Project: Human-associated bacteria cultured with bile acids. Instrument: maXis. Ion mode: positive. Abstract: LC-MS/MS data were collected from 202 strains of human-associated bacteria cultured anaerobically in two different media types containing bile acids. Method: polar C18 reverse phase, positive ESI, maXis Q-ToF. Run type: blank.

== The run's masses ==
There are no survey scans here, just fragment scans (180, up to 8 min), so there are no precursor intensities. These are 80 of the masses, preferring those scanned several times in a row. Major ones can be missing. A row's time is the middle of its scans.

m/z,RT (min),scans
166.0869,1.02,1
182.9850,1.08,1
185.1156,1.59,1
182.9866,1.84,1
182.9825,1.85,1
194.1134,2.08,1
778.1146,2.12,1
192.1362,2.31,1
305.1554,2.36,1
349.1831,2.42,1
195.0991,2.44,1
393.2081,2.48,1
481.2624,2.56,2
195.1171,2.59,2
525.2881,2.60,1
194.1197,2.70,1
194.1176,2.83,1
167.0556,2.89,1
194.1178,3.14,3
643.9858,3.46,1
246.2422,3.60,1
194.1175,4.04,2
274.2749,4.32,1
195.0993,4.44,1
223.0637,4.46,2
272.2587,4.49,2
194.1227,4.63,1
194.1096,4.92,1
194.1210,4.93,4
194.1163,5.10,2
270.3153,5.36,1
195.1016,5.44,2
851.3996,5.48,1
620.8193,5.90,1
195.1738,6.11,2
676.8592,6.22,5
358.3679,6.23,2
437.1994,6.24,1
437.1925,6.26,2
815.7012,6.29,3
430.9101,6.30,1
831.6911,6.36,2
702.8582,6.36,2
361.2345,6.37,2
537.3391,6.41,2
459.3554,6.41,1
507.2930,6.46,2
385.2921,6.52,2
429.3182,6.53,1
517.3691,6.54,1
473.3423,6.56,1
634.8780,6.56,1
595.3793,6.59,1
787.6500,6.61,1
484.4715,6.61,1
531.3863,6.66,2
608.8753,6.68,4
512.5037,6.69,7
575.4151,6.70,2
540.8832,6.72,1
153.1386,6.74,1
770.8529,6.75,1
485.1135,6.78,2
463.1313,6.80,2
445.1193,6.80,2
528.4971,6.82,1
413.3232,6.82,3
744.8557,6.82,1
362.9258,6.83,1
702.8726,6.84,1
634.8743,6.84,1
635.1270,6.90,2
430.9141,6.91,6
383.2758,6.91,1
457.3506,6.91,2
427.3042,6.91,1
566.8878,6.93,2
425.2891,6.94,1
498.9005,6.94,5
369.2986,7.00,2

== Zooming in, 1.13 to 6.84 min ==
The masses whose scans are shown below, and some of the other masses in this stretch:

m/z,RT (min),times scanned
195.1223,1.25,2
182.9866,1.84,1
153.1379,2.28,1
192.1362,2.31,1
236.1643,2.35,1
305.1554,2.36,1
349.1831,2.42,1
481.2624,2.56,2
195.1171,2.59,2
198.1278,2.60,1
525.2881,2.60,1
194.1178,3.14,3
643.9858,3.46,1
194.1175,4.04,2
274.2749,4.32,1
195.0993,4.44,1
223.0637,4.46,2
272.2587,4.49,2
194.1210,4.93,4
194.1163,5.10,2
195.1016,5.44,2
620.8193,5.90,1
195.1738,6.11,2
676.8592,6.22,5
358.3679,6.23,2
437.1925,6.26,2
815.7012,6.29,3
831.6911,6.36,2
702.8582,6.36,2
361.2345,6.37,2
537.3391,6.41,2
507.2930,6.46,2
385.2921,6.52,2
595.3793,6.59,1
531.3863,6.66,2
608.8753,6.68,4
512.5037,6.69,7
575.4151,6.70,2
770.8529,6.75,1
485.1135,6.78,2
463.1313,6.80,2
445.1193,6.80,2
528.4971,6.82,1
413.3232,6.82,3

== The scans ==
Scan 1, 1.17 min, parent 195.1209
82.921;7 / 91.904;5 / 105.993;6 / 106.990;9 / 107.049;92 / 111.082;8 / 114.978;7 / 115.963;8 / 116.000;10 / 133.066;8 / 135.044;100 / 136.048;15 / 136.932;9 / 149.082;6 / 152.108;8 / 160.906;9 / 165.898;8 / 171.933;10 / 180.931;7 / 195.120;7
Ion formula C11H16NO2+; adduct and structure open. What was isolated is the M+1 isotope of that ion. Confidence 0.97.

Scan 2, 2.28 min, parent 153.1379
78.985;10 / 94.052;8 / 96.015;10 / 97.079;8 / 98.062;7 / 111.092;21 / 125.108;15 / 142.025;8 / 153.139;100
Tentative composition C9H17N2+.

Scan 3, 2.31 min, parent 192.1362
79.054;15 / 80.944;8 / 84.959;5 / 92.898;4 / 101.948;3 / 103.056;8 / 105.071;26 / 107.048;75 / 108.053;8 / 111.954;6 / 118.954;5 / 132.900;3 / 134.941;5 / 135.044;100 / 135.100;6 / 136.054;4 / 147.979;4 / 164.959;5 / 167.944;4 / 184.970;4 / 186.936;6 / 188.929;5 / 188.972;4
No confident match or formula.

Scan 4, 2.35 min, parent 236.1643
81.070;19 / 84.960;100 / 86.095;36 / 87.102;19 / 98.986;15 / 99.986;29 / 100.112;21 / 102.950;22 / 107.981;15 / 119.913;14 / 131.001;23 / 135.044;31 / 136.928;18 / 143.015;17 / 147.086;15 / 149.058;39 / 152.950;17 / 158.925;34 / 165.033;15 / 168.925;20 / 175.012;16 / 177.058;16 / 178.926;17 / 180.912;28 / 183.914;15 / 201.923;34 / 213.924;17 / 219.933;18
Tentative composition C14H22NO2+. Much of the strong signal is not assigned to this ion.

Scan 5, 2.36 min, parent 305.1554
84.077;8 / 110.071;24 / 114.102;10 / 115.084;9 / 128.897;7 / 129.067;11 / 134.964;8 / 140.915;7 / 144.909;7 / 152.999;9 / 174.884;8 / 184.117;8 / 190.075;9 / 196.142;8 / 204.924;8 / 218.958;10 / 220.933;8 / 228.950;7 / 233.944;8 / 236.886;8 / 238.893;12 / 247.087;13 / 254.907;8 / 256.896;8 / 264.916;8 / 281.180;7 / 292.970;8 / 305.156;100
Low-mass fragments fit 114.102 C5H12N3+, 110.071 C5H8N3+. Often a marker: 110.071 (histidine immonium); isomers are possible.

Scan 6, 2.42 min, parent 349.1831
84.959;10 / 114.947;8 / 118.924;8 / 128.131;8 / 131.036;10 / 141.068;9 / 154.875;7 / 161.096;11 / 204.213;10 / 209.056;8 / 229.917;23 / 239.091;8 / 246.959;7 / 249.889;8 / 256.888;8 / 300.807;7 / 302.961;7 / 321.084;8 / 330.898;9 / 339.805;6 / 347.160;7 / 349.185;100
Tentative composition C18H23F2N4O+. This scan alone may not settle the call.

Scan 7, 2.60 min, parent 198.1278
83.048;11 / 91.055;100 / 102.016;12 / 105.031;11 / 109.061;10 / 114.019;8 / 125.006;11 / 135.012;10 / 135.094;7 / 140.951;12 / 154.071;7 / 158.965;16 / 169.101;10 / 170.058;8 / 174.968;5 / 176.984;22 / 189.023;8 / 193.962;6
Tentative composition C14H16N+. Confidence 0.79.
Peak formulas, by exact mass: 91.055 C7H7+; 169.101 C13H13+ (CH3N lost)

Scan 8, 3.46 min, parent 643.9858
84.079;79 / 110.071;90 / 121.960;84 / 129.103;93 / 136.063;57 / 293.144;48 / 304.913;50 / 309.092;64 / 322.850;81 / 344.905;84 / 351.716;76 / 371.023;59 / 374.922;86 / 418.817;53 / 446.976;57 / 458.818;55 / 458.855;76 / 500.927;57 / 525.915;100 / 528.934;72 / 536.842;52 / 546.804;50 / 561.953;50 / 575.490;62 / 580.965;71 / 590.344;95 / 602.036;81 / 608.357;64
Likely inorganic or metal-containing ion. Confidence 0.65.

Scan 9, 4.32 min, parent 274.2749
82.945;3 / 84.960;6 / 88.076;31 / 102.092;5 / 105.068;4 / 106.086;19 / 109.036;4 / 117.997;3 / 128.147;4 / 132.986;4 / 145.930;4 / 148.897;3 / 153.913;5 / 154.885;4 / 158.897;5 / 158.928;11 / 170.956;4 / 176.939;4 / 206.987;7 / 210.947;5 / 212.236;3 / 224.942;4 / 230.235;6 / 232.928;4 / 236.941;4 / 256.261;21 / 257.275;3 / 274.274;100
Ion C16H36NO2+, likely [M+H]+ of C16H35NO2; structure open.

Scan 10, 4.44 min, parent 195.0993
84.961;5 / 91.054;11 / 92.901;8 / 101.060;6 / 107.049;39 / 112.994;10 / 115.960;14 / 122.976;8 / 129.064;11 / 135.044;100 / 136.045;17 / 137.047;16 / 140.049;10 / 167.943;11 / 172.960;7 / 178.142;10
Not annotated.

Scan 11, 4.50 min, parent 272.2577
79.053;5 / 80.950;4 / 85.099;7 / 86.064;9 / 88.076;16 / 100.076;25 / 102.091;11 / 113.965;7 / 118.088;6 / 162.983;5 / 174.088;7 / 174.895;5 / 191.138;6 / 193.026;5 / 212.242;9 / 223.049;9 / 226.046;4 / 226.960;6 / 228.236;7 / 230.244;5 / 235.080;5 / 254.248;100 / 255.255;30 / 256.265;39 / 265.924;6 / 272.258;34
Ion C16H34NO2+, likely [M+H]+ of C16H33NO2; structure open. Confidence 0.71.
Peak formulas, by exact mass: 88.076 C4H10NO+; 100.076 C5H10NO+; 102.091 C5H12NO+; 254.248 C16H32NO+ (H2O lost); 272.258 C16H34NO2+ precursor

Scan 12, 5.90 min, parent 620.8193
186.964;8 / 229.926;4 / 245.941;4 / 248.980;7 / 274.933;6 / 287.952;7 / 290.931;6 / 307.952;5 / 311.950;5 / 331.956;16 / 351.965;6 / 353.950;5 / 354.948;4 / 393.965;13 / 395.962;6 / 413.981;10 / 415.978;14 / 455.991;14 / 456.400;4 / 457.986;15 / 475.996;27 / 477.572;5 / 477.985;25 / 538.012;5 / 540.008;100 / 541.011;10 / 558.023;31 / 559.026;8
Likely inorganic or metal-containing ion. Confidence 0.80.

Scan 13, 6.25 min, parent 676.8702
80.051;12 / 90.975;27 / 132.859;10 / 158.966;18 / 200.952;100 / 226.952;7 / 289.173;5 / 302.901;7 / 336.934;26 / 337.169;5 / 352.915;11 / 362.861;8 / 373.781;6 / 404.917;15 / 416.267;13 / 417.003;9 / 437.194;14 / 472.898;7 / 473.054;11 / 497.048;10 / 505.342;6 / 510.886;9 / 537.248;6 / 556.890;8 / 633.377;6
Likely inorganic or metal-containing ion. Confidence 0.65.

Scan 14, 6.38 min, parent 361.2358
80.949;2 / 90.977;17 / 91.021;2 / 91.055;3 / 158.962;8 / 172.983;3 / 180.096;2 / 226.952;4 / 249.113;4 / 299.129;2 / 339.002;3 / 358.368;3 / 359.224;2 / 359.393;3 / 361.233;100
Tentative composition C20H34NaO4+. This scan alone may not settle the call.

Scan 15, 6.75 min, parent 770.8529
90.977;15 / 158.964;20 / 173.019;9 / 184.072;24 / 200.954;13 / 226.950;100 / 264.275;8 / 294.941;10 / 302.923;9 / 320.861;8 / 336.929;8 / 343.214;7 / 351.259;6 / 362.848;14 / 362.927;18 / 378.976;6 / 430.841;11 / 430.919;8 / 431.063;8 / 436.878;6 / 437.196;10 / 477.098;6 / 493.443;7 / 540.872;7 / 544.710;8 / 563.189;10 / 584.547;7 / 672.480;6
Likely salt cluster ion. This scan alone may not settle the call. Confidence 0.88.

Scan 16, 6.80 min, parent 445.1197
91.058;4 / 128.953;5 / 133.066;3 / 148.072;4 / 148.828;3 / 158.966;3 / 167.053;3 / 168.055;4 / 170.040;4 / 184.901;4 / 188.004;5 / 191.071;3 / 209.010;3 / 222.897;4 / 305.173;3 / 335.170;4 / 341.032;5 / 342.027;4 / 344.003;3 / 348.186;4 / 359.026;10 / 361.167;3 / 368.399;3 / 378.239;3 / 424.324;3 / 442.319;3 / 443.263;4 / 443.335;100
Tentative composition C23H20F3N2O2S+. This ion alone may not settle the call. Much of the strong signal is not assigned to this ion.

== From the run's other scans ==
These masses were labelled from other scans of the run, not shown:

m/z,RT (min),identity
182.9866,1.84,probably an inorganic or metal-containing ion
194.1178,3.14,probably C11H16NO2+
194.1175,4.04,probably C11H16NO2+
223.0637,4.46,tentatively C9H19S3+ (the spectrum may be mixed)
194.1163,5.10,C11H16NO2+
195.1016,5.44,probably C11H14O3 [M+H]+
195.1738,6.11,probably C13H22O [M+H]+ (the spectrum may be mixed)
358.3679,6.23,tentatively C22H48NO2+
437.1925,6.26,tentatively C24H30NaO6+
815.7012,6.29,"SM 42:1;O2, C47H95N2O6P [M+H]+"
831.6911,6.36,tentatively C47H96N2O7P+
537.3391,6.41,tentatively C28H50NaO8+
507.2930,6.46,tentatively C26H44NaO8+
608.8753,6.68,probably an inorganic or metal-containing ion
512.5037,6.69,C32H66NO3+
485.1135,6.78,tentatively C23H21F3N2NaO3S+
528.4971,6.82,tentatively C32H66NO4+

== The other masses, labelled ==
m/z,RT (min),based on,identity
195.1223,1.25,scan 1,perhaps an isotope peak of C11H16NO2+
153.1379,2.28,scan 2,tentatively C9H17N2+
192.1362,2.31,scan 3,not assigned
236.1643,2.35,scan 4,tentatively C14H22NO2+ (the spectrum may be mixed)
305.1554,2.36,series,"probably a PEG-type polymer or detergent, in a series with steps of C2H4O"
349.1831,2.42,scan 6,tentatively C18H23F2N4O+
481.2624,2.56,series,"probably a PEG-type polymer or detergent, in a series with steps of C2H4O"
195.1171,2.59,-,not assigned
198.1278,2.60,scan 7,tentatively C14H16N+
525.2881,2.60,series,"probably a PEG-type polymer or detergent, in a series with steps of C2H4O"
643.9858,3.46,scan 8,probably an inorganic or metal-containing ion
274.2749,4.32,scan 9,probably C16H35NO2 [M+H]+
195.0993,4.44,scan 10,not assigned
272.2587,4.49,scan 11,probably C16H33NO2 [M+H]+
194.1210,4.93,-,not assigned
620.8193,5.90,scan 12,probably an inorganic or metal-containing ion
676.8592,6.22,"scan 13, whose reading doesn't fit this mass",not assigned
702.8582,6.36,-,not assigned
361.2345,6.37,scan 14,tentatively C20H34NaO4+
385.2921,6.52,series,"probably a PEG-type polymer or detergent, in a series with steps of C2H4O"
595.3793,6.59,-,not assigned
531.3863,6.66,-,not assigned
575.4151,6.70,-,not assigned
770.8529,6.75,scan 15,probably a salt cluster ion
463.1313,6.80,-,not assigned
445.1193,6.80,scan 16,tentatively C23H20F3N2O2S+ (the spectrum may be mixed)
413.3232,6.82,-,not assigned